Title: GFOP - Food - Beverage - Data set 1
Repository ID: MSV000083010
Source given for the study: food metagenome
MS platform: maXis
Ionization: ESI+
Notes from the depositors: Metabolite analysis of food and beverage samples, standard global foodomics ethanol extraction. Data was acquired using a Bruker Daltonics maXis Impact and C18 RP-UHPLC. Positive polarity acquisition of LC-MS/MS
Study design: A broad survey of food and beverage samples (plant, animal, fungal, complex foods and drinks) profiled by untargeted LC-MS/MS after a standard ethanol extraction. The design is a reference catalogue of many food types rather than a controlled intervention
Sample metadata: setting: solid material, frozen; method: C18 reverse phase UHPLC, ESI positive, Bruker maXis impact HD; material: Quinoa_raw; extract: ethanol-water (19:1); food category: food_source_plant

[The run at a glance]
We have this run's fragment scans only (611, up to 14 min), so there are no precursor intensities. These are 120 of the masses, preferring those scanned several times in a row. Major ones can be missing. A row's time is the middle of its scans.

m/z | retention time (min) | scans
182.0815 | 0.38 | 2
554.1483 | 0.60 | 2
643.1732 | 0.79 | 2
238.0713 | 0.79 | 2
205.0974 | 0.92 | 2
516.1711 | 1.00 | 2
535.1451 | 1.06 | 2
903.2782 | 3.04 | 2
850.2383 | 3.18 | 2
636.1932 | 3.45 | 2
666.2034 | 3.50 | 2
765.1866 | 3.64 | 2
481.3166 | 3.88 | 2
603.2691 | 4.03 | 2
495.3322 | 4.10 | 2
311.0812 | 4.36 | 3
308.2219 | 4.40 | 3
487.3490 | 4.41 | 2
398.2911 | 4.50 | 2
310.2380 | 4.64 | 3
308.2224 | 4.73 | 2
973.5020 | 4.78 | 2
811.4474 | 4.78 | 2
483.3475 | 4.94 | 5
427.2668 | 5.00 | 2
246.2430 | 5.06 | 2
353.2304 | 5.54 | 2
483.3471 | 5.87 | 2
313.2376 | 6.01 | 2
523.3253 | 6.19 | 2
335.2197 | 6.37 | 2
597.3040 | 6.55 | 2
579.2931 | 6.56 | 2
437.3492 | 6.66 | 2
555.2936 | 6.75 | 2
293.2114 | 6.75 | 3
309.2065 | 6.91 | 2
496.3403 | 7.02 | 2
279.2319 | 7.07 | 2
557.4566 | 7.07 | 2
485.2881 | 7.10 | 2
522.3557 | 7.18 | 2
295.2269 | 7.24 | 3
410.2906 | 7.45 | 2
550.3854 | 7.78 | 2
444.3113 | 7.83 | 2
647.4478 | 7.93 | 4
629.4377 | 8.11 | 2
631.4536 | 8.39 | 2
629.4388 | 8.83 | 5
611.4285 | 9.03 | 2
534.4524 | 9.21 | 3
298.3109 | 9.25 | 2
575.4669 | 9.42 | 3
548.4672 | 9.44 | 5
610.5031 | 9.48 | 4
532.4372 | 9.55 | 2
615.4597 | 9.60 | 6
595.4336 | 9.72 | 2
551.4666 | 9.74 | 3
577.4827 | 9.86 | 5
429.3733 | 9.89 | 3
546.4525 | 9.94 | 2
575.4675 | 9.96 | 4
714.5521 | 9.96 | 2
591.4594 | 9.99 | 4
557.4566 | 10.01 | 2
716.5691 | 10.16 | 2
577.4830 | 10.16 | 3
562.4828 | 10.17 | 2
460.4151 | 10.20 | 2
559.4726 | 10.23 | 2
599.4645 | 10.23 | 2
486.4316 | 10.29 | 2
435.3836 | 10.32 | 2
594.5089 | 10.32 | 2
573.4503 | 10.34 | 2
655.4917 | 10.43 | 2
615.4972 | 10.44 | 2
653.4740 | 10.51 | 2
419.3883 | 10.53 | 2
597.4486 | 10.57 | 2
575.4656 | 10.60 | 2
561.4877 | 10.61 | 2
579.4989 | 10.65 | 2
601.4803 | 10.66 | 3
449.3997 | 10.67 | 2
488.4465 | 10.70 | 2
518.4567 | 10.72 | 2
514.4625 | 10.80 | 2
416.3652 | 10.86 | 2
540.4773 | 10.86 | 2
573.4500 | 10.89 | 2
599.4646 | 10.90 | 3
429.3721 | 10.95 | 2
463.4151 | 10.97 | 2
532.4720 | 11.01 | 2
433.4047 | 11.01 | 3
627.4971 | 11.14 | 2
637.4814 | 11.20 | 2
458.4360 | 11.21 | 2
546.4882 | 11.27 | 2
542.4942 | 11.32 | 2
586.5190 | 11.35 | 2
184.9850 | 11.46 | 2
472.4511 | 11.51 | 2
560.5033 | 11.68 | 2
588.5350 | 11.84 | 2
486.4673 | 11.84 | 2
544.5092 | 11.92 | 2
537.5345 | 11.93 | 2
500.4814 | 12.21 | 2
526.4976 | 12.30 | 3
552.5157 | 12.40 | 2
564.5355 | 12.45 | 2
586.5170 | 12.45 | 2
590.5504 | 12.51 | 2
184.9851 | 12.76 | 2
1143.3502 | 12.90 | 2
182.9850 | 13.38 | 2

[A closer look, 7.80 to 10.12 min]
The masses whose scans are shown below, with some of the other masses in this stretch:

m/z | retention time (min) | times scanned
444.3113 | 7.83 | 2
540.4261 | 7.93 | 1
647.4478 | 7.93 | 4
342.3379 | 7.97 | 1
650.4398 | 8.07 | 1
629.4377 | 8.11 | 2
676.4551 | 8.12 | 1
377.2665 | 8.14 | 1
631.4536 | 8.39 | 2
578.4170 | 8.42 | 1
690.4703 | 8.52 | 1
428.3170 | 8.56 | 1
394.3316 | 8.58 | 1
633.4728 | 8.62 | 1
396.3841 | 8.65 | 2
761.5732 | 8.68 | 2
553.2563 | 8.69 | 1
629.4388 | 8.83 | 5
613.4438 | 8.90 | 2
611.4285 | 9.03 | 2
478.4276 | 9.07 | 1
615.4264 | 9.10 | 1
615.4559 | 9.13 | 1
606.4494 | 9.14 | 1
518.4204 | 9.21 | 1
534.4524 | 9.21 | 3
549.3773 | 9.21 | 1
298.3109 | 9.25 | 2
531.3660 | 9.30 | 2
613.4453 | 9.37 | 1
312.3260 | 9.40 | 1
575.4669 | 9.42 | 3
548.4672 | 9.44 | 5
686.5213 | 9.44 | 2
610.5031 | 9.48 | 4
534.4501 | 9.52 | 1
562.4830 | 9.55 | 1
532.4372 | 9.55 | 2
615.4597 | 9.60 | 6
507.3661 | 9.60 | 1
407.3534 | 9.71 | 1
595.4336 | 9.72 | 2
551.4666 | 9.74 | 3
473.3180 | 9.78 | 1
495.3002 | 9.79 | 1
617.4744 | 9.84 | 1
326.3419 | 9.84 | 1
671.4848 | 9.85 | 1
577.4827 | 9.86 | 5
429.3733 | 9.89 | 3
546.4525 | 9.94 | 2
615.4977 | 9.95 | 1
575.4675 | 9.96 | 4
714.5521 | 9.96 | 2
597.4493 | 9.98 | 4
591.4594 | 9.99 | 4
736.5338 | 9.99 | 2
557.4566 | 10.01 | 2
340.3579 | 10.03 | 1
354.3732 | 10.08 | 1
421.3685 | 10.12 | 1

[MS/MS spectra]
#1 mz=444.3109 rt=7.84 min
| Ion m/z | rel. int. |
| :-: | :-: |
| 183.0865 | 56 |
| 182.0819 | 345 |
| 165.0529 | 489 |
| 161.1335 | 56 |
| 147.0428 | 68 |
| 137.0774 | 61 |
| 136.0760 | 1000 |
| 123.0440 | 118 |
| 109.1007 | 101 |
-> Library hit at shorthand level: FA 18:2 amide of tyrosine | C27H41NO4 | [M+H]+. (N-acyl amide).
Peak formulas, by exact mass: m/z 182.0819 C9H12NO3+ | m/z 136.0760 C8H10NO+ | m/z 123.0440 C7H7O2+ | m/z 109.1007 C8H13+

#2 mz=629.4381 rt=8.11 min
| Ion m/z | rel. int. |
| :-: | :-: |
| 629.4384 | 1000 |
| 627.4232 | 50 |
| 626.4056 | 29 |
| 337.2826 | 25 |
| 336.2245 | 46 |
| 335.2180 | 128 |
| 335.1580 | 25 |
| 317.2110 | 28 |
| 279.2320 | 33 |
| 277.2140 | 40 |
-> Ion formula probably C36H62NaO7+. This scan alone may not settle the call.

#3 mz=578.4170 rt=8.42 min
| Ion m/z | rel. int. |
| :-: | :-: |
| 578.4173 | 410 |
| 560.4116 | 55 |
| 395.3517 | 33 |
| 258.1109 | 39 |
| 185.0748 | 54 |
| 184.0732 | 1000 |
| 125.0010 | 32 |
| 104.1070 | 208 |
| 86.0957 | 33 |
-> LPC 22:1, C30H60NO7P, [M+H]+; lysophosphatidylcholine by its class-specific fragments. The chain is known only by its carbons and double bonds.
Peak formulas, by exact mass: m/z 578.4173 C30H61NO7P+ (precursor) | m/z 184.0732 C5H15NO4P+ | m/z 104.1070 C5H14NO+

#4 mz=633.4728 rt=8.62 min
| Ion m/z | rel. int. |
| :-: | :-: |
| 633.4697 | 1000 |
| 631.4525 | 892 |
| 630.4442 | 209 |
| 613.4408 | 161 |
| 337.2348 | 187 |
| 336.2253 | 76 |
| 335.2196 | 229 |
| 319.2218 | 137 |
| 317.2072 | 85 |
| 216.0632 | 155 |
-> C36H66NaO7+; most likely C36H66O7 as [M+Na]+. No structure assigned.

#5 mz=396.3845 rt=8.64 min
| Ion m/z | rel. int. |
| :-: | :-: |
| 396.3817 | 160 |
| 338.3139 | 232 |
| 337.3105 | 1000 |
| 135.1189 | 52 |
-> Ion formula C25H50NO2+; adduct and structure open.
Peak formulas, by exact mass: m/z 396.3817 C25H50NO2+ (precursor) | m/z 337.3105 C22H41O2+ (loss of C3H9N)

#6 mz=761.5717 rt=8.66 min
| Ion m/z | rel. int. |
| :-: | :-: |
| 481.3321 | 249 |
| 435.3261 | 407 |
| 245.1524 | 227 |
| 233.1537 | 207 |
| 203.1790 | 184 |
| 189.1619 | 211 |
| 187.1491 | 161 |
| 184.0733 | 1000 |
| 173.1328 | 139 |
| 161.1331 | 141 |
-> Small ions: 173.1328 C13H17+, 161.1331 C12H17+. No formula scored well. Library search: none.

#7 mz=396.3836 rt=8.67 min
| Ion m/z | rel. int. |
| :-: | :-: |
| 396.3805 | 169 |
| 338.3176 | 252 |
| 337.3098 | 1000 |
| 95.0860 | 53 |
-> Ion formula C25H50NO2+; adduct and structure open.
Peak formulas, by exact mass: m/z 396.3805 C25H50NO2+ (precursor) | m/z 337.3098 C22H41O2+ (loss of C3H9N) | m/z 95.0860 C7H11+

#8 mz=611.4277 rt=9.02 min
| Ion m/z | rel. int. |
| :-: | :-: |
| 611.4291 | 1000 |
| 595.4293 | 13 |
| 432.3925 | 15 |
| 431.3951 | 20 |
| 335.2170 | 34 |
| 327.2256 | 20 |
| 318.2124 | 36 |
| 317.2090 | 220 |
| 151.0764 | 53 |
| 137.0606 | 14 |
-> Ion formula probably C36H60NaO6+. This scan alone may not settle the call.
Peak formulas, by exact mass: m/z 611.4291 C36H60NaO6+ (precursor) | m/z 317.2090 C18H30NaO3+ | m/z 151.0764 C9H11O2+ | m/z 137.0606 C8H9O2+

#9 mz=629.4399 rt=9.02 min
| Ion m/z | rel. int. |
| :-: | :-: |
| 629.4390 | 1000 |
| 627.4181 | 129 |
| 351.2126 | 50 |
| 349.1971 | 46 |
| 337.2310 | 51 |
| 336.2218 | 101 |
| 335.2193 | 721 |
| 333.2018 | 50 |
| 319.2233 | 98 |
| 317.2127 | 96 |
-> C36H62NaO7+; most likely C36H62O7 as [M+Na]+. No structure assigned.
Peak formulas, by exact mass: m/z 629.4390 C36H62NaO7+ (precursor) | m/z 335.2193 C18H32NaO4+

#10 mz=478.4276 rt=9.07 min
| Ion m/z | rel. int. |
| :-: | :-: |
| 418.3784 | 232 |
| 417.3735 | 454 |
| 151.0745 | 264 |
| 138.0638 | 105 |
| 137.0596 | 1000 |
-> Ranked ion formulas (unconfirmed): C30H56NO3+ 0.26. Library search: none.

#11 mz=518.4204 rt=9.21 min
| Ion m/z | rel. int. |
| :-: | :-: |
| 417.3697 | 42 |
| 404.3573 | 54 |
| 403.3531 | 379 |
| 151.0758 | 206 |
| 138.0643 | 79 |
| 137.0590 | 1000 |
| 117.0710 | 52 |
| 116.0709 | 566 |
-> Small ions: 151.0758 C9H11O2+, 116.0709 C5H10NO2+. No formula scored well. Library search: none.

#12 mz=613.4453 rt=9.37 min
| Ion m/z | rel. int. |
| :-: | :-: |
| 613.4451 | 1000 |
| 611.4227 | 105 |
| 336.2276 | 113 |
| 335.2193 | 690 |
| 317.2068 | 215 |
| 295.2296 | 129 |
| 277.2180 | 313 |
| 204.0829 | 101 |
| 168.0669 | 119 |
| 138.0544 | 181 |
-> Ion formula probably C36H62NaO6+. This scan alone may not settle the call.

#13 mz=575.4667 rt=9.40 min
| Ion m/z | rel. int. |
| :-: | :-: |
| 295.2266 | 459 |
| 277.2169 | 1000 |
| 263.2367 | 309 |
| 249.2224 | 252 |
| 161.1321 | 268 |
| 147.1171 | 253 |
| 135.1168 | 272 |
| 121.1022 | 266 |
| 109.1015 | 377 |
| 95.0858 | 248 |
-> Ion formula probably C36H63O5+. This spectrum alone may not be enough to confirm it.
Peak formulas, by exact mass: m/z 295.2266 C18H31O3+ | m/z 277.2169 C18H29O2+ | m/z 263.2367 C18H31O+ | m/z 249.2224 C17H29O+ | m/z 161.1321 C12H17+ | m/z 147.1171 C11H15+ | m/z 135.1168 C10H15+ | m/z 121.1022 C9H13+ | m/z 109.1015 C8H13+ | m/z 95.0858 C7H11+

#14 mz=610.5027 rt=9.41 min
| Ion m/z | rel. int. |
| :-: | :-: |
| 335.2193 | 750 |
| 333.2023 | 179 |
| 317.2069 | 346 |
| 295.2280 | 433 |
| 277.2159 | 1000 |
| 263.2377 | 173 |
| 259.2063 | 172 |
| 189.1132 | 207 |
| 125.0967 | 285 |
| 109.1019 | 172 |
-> Small ions: 125.0967 C8H13O+, 109.1019 C8H13+. No formula scored well. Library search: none.

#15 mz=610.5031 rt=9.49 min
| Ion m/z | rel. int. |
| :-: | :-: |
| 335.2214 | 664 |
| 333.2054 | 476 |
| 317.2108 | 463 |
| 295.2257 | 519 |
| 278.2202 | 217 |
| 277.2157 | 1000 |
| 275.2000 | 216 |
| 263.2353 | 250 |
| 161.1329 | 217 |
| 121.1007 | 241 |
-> Small ions: 161.1329 C12H17+. No formula scored well. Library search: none.

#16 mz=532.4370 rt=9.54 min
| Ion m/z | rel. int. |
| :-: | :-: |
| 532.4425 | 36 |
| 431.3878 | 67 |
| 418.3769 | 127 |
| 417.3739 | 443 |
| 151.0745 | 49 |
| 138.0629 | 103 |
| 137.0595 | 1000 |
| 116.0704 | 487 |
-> Ion formula probably C33H58NO4+.
Peak formulas, by exact mass: m/z 532.4425 C33H58NO4+ (precursor) | m/z 431.3878 C29H51O2+ | m/z 417.3739 C28H49O2+ | m/z 137.0595 C8H9O2+ | m/z 116.0704 C5H10NO2+

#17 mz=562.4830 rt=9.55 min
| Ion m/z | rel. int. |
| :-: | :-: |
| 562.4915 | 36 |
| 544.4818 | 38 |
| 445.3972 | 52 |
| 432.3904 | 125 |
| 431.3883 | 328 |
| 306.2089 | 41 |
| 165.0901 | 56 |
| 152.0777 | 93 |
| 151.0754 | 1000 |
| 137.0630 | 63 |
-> Ranked ion formulas (unconfirmed): C35H64NO4+ 0.69. Assuming C35H64NO4+: assigned product ions: 431.3883 C29H51O2+, 151.0754 C9H11O2+. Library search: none.

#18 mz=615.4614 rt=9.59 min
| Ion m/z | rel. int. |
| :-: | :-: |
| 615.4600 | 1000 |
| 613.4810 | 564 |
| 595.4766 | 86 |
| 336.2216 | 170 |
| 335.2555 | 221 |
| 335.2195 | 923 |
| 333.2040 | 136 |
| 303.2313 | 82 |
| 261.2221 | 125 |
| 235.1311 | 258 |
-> Ion formula probably C36H64NaO6+. This scan alone may not settle the call.
Peak formulas, by exact mass: m/z 615.4600 C36H64NaO6+ (precursor) | m/z 335.2555 C19H36NaO3+ | m/z 335.2195 C18H32NaO4+ | m/z 333.2040 C18H30NaO4+ | m/z 303.2313 C20H31O2+ | m/z 261.2221 C18H29O+ | m/z 235.1311 C12H20NaO3+

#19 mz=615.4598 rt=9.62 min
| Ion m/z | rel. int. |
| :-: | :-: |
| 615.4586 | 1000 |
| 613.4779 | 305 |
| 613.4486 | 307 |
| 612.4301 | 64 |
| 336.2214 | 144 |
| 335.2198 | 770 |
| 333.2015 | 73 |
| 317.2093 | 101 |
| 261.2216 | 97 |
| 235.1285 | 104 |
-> Ion formula C36H64NaO6+; adduct and structure open.
Peak formulas, by exact mass: m/z 615.4586 C36H64NaO6+ (precursor) | m/z 335.2198 C18H32NaO4+ | m/z 317.2093 C18H30NaO3+ | m/z 261.2216 C18H29O+

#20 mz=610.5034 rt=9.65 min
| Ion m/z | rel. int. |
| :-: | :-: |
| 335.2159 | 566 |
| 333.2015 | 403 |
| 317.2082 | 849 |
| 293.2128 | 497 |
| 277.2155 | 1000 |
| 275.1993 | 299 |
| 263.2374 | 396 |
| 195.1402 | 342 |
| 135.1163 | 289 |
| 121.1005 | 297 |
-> Ion formula probably C36H68NO6+. This scan alone may not settle the call.

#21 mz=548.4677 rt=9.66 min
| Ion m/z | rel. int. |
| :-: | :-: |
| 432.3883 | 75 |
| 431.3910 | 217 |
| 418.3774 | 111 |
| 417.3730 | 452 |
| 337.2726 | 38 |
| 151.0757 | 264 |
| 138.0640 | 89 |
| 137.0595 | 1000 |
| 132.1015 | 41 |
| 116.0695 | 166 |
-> Ion formula probably C34H62NO4+.
Peak formulas, by exact mass: m/z 417.3730 C28H49O2+ | m/z 151.0757 C9H11O2+ | m/z 137.0595 C8H9O2+ | m/z 132.1015 C6H14NO2+

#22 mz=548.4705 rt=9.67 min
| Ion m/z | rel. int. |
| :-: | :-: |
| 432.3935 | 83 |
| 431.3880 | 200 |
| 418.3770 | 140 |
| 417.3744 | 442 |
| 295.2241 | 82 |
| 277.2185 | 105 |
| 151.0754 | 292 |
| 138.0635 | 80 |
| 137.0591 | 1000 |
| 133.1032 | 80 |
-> Ion formula probably C34H62NO4+.
Peak formulas, by exact mass: m/z 431.3880 C29H51O2+ | m/z 417.3744 C28H49O2+ | m/z 151.0754 C9H11O2+ | m/z 137.0591 C8H9O2+

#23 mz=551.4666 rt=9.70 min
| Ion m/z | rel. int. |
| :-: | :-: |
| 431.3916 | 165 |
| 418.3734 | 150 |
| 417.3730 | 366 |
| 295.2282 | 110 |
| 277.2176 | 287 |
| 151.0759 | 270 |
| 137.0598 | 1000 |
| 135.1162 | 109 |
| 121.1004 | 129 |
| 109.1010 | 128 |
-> Ion formula probably C34H63O5+. This spectrum alone may not be enough to confirm it.
Peak formulas, by exact mass: m/z 417.3730 C28H49O2+ | m/z 151.0759 C9H11O2+ | m/z 137.0598 C8H9O2+ | m/z 135.1162 C10H15+ | m/z 121.1004 C9H13+ | m/z 109.1010 C8H13+

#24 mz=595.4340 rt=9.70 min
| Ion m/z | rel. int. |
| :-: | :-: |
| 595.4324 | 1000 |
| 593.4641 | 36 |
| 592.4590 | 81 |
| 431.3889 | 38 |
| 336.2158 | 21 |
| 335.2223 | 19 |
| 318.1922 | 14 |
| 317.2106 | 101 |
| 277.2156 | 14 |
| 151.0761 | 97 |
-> Small ions: 151.0761 C9H11O2+. No formula scored well. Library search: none.

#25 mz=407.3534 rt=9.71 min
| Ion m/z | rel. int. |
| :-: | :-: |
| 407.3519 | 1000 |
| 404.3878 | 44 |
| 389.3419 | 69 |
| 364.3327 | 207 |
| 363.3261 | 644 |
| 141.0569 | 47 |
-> Mass differences fit H2O to 389.3419. Ranked ion formulas (unconfirmed): C26H47O3+ 0.82. Assuming C26H47O3+: assigned product ions: 389.3419 C26H45O2+, 363.3261 C24H43O2+. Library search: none.

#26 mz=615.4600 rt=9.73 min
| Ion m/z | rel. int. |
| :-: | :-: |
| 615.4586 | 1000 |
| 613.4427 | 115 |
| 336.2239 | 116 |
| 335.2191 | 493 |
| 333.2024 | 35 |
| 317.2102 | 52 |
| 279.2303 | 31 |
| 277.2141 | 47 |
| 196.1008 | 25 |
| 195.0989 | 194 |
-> C36H64NaO6+; most likely C36H64O6 as [M+Na]+. No structure assigned. Likely class: Fatty Acyls.
Peak formulas, by exact mass: m/z 615.4586 C36H64NaO6+ (precursor) | m/z 335.2191 C18H32NaO4+ | m/z 317.2102 C18H30NaO3+ | m/z 279.2303 C16H32NaO2+ | m/z 277.2141 C16H30NaO2+ | m/z 195.0989 C9H16NaO3+

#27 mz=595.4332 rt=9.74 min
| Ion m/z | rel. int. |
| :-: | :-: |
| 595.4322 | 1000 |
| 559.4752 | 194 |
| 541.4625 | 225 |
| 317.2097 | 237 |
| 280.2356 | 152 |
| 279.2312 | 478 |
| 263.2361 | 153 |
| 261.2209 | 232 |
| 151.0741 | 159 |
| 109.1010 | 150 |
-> Small ions: 109.1010 C8H13+. No formula scored well. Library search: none.

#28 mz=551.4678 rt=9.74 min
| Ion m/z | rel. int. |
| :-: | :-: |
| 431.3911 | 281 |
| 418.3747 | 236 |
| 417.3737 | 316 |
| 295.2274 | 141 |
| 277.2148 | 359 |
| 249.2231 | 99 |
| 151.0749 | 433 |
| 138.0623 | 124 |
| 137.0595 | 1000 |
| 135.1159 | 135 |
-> No formula scored well. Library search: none.

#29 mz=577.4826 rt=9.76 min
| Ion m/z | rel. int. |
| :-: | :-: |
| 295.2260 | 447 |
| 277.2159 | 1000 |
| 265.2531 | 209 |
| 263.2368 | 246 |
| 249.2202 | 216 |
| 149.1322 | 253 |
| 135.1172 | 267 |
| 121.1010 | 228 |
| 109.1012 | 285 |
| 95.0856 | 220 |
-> Ion formula C36H65O5+; adduct and structure open.
Peak formulas, by exact mass: m/z 295.2260 C18H31O3+ | m/z 277.2159 C18H29O2+ | m/z 265.2531 C18H33O+ | m/z 263.2368 C18H31O+ | m/z 149.1322 C11H17+ | m/z 135.1172 C10H15+ | m/z 121.1010 C9H13+ | m/z 109.1012 C8H13+ | m/z 95.0856 C7H11+

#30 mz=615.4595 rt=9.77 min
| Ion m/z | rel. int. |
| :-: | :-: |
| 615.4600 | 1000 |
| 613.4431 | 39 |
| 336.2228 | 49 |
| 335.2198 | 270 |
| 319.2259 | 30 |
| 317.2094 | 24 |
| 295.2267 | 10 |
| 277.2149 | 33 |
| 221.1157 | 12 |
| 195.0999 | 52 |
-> C36H64NaO6+; most likely C36H64O6 as [M+Na]+. No structure assigned. Likely class: Fatty Acyls.
Peak formulas, by exact mass: m/z 615.4600 C36H64NaO6+ (precursor) | m/z 335.2198 C18H32NaO4+ | m/z 319.2259 C18H32NaO3+ | m/z 317.2094 C18H30NaO3+ | m/z 277.2149 C16H30NaO2+ | m/z 221.1157 C11H18NaO3+ | m/z 195.0999 C9H16NaO3+

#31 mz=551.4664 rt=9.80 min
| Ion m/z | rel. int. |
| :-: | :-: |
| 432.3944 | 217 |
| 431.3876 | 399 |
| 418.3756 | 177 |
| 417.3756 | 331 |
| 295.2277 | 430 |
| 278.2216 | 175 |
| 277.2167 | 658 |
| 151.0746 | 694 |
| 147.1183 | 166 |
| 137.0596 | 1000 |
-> No formula scored well. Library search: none.

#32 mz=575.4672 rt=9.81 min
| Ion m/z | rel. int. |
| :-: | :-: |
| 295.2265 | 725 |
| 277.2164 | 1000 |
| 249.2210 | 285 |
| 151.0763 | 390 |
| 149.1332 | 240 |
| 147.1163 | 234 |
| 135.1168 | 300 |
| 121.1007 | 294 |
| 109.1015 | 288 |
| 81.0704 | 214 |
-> Small ions: 149.1332 C11H17+, 135.1168 C10H15+, 109.1015 C8H13+, 81.0704 C6H9+. No formula scored well. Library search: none.

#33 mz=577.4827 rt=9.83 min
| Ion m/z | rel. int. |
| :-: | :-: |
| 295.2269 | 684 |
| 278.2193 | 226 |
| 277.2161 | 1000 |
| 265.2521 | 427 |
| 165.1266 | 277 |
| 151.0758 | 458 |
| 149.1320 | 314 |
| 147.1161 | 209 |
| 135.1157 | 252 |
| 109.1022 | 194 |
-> Ion formula C36H65O5+; adduct and structure open.
Peak formulas, by exact mass: m/z 295.2269 C18H31O3+ | m/z 277.2161 C18H29O2+ | m/z 265.2521 C18H33O+ | m/z 165.1266 C11H17O+ | m/z 151.0758 C9H11O2+ | m/z 149.1320 C11H17+ | m/z 147.1161 C11H15+ | m/z 109.1022 C8H13+

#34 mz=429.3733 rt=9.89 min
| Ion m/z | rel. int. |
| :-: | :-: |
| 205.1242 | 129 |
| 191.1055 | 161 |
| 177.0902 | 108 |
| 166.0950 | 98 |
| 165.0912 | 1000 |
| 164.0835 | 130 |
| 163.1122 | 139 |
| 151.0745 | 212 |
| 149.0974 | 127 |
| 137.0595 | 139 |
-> Ion formula C29H49O2+; adduct and structure open.
Peak formulas, by exact mass: m/z 165.0912 C10H13O2+ | m/z 164.0835 C10H12O2+• | m/z 163.1122 C11H15O+ | m/z 137.0595 C8H9O2+

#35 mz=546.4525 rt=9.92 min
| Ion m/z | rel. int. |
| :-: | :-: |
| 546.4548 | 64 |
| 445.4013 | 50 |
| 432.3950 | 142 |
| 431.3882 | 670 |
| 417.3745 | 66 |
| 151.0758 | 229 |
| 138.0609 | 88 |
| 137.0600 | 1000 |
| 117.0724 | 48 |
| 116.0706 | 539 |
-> Ion formula C34H60NO4+; adduct and structure open.
Peak formulas, by exact mass: m/z 546.4548 C34H60NO4+ (precursor) | m/z 431.3882 C29H51O2+ | m/z 417.3745 C28H49O2+ | m/z 151.0758 C9H11O2+ | m/z 137.0600 C8H9O2+ | m/z 116.0706 C5H10NO2+

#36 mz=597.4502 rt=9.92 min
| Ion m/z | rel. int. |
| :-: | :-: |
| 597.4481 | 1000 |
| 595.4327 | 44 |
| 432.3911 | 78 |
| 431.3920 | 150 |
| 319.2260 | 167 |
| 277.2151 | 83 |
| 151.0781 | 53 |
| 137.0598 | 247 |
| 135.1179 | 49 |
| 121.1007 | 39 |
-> Small ions: 121.1007 C9H13+. No formula scored well. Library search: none.

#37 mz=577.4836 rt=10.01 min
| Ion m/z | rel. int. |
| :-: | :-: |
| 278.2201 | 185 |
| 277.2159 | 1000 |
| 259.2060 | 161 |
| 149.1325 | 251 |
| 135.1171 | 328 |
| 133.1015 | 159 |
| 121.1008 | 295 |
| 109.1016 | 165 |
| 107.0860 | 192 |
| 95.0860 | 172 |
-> Ion formula C36H65O5+; adduct and structure open.
Peak formulas, by exact mass: m/z 277.2159 C18H29O2+ | m/z 259.2060 C18H27O+ | m/z 149.1325 C11H17+ | m/z 135.1171 C10H15+ | m/z 133.1015 C10H13+ | m/z 121.1008 C9H13+ | m/z 109.1016 C8H13+ | m/z 107.0860 C8H11+ | m/z 95.0860 C7H11+

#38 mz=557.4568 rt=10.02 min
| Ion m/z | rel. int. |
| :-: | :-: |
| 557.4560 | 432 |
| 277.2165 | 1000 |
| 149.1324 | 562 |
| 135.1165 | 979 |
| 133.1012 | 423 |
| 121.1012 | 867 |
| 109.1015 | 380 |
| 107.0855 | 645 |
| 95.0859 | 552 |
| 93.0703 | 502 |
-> Ion formula C36H61O4+; adduct and structure open. Likely class: Fatty Acyls.
Peak formulas, by exact mass: m/z 557.4560 C36H61O4+ (precursor) | m/z 277.2165 C18H29O2+ | m/z 149.1324 C11H17+ | m/z 135.1165 C10H15+ | m/z 133.1012 C10H13+ | m/z 121.1012 C9H13+ | m/z 109.1015 C8H13+ | m/z 107.0855 C8H11+ | m/z 95.0859 C7H11+ | m/z 93.0703 C7H9+

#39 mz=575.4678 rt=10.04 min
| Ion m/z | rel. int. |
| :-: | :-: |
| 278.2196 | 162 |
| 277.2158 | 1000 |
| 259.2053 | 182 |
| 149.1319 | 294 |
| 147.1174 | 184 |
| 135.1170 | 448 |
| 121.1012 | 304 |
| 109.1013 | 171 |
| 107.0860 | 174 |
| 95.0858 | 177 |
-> Ion formula probably C36H63O5+.
Peak formulas, by exact mass: m/z 277.2158 C18H29O2+ | m/z 259.2053 C18H27O+ | m/z 149.1319 C11H17+ | m/z 147.1174 C11H15+ | m/z 135.1170 C10H15+ | m/z 121.1012 C9H13+ | m/z 109.1013 C8H13+ | m/z 107.0860 C8H11+ | m/z 95.0858 C7H11+

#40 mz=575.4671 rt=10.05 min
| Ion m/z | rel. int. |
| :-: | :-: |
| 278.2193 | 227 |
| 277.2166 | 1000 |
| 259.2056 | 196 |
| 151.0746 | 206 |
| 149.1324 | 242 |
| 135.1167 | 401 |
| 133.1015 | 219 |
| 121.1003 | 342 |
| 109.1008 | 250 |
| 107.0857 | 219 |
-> Ion formula probably C36H63O5+.
Peak formulas, by exact mass: m/z 277.2166 C18H29O2+ | m/z 259.2056 C18H27O+ | m/z 151.0746 C9H11O2+ | m/z 149.1324 C11H17+ | m/z 135.1167 C10H15+ | m/z 133.1015 C10H13+ | m/z 121.1003 C9H13+ | m/z 109.1008 C8H13+ | m/z 107.0857 C8H11+

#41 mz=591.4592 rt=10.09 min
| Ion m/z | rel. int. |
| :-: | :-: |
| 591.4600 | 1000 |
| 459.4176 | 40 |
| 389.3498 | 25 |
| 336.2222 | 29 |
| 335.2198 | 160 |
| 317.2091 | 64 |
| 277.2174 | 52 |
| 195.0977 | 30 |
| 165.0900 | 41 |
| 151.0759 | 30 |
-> Ion formula probably C34H64NaO6+.
Peak formulas, by exact mass: m/z 591.4600 C34H64NaO6+ (precursor) | m/z 459.4176 C29H56NaO2+ | m/z 335.2198 C18H32NaO4+ | m/z 317.2091 C18H30NaO3+ | m/z 277.2174 C18H29O2+ | m/z 151.0759 C9H11O2+

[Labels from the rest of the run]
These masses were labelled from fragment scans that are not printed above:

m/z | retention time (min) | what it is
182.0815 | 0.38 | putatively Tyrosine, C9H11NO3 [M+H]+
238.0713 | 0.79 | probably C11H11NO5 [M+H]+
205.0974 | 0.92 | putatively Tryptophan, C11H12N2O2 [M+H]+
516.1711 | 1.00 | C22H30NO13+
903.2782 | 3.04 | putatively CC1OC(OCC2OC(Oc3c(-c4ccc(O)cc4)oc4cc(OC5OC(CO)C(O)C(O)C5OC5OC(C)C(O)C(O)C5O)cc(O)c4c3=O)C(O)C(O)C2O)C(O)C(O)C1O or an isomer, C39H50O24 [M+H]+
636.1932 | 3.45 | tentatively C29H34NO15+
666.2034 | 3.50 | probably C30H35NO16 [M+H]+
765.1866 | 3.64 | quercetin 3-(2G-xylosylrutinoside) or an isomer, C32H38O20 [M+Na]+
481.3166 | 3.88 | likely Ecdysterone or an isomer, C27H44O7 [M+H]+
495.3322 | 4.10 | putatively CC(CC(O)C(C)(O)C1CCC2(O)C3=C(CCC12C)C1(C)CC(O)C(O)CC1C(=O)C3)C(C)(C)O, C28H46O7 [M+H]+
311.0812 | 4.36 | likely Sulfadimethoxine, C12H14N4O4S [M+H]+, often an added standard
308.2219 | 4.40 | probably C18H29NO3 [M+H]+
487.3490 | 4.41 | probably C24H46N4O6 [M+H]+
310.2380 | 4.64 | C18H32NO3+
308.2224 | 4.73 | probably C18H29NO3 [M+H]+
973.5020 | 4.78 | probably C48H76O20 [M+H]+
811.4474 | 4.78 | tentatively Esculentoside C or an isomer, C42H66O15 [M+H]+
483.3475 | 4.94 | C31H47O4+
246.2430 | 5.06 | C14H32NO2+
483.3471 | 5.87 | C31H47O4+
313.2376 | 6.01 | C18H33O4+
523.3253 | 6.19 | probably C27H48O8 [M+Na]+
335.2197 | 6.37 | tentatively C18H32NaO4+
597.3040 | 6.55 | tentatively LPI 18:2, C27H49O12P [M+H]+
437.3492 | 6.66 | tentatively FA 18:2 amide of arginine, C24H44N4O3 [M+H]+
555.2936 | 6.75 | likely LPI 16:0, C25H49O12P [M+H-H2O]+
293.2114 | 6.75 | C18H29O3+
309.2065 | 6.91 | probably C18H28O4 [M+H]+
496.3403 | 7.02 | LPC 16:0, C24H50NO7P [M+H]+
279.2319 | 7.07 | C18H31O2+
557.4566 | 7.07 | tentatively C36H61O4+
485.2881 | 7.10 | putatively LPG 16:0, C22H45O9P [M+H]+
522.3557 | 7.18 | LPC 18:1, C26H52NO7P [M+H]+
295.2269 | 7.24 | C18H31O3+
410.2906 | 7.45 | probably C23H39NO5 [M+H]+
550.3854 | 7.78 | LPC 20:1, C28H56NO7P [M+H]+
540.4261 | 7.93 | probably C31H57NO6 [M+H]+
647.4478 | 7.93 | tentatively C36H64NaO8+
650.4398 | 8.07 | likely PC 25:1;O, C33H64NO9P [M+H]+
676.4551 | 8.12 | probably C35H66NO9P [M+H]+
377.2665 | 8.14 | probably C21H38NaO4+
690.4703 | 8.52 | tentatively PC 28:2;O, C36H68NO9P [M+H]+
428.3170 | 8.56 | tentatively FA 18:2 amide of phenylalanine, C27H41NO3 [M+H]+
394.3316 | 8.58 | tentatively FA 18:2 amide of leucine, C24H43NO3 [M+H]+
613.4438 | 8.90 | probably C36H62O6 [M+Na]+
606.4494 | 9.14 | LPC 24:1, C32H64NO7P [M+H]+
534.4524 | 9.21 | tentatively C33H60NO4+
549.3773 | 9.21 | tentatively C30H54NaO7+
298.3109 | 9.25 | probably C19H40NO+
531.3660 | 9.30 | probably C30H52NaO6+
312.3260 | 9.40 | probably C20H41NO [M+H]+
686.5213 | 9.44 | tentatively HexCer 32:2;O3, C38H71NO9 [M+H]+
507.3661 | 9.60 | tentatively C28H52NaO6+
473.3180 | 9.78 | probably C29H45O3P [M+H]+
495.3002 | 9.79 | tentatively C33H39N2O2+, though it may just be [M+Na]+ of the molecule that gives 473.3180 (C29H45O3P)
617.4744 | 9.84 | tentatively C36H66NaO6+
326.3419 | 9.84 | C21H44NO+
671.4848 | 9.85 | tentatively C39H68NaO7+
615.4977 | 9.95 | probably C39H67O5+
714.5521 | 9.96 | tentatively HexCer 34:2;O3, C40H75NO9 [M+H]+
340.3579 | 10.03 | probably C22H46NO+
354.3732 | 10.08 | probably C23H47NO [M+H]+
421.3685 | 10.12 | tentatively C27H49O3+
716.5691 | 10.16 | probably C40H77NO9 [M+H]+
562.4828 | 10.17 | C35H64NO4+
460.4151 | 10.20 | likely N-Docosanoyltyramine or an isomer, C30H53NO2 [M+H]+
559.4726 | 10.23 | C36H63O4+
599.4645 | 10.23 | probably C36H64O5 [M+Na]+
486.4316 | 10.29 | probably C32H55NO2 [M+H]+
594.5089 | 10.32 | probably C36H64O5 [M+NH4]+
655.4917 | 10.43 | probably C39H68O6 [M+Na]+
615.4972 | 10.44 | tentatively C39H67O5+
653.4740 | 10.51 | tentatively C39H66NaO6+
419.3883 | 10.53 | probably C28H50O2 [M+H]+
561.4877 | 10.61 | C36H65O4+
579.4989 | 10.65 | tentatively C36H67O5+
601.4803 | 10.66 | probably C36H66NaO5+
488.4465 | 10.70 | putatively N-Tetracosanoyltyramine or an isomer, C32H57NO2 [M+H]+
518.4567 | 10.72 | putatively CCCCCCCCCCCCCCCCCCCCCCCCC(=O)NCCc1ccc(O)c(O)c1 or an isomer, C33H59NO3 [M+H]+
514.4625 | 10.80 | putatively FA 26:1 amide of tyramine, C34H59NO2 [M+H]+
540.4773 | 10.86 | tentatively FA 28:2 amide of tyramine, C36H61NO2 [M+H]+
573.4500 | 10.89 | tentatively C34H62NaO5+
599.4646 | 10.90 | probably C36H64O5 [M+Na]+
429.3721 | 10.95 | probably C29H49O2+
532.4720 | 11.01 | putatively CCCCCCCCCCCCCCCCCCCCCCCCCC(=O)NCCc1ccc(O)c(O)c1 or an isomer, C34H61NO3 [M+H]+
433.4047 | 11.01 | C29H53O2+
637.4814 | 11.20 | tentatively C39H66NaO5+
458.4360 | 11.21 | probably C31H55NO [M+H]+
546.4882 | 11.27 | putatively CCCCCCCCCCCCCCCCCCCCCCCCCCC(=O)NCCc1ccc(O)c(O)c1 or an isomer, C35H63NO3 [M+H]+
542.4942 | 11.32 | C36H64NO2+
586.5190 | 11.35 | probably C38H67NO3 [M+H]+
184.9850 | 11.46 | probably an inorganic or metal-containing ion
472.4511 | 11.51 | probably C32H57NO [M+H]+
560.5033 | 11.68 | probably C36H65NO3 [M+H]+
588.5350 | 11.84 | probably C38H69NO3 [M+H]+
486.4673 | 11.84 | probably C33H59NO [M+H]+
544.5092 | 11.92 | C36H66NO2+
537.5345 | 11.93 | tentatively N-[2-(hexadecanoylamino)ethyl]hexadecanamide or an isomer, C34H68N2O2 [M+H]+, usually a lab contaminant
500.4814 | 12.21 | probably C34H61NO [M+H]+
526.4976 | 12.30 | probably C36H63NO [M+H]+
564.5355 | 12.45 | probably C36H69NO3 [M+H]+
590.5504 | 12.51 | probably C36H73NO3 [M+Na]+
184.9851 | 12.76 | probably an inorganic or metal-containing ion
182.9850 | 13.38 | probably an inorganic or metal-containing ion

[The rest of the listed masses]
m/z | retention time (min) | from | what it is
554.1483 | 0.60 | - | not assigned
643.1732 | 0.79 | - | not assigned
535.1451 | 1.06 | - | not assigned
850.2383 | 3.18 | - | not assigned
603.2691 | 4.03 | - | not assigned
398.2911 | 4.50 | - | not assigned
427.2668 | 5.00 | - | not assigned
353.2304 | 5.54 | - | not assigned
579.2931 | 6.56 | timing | probably [M+H-H2O]+ of the molecule that gives 597.3040 (tentatively LPI 18:2)
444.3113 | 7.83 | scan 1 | putatively FA 18:2 amide of tyrosine, C27H41NO4 [M+H]+
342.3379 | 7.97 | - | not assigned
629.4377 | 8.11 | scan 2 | tentatively C36H62NaO7+
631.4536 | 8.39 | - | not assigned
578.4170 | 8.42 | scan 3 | LPC 22:1, C30H60NO7P [M+H]+
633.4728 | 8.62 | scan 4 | probably C36H66O7 [M+Na]+
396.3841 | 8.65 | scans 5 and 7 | C25H50NO2+
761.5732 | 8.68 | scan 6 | not assigned
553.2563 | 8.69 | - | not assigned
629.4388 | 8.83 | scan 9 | probably C36H62O7 [M+Na]+
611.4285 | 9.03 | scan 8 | tentatively C36H60NaO6+
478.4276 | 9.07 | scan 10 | not assigned
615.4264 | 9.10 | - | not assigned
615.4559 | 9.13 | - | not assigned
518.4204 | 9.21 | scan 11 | not assigned
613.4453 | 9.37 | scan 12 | tentatively C36H62NaO6+
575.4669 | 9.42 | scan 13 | tentatively C36H63O5+
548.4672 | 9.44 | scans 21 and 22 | tentatively C34H62NO4+
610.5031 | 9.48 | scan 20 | tentatively C36H68NO6+
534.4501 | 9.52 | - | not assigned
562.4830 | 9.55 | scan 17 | not assigned
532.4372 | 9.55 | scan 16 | tentatively C33H58NO4+
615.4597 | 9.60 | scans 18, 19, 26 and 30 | probably C36H64O6 [M+Na]+
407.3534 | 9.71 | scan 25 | not assigned
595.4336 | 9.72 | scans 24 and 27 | not assigned
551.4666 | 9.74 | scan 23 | tentatively C34H63O5+
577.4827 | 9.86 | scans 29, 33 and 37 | C36H65O5+
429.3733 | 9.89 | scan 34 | C29H49O2+
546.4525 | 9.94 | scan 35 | C34H60NO4+
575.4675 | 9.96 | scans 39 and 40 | tentatively C36H63O5+
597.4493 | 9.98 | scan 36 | not assigned
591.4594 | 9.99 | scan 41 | tentatively C34H64NaO6+
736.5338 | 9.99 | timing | probably [M+Na]+ of the molecule that gives 714.5521 (tentatively HexCer 34:2;O3)
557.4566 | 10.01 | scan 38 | C36H61O4+
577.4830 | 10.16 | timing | probably [M+H]+ of the molecule that gives 599.4645 (C36H64O5)
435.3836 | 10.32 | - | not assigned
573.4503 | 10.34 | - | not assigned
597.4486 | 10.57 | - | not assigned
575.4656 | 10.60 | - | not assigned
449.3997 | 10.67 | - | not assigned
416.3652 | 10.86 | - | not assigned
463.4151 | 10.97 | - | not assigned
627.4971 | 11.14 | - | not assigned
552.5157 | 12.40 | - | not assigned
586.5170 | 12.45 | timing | probably [M+Na]+ of the molecule that gives 564.5355 (C36H69NO3)
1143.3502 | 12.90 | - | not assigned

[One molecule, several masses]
- At 6.55 min, 2 masses probably come from one molecule, tentatively LPI 18:2 (C27H49O12P): 597.3040 [M+H]+ and 579.2931 [M+H-H2O]+.
- At 9.96 min, 2 masses probably come from one molecule, tentatively HexCer 34:2;O3 (C40H75NO9): 714.5521 [M+H]+ and 736.5338 [M+Na]+.
- At 10.23 min, 2 masses probably come from one molecule, C36H64O5: 599.4645 [M+Na]+ and 577.4830 [M+H]+.
- At 12.45 min, 2 masses probably come from one molecule, C36H69NO3: 564.5355 [M+H]+ and 586.5170 [M+Na]+.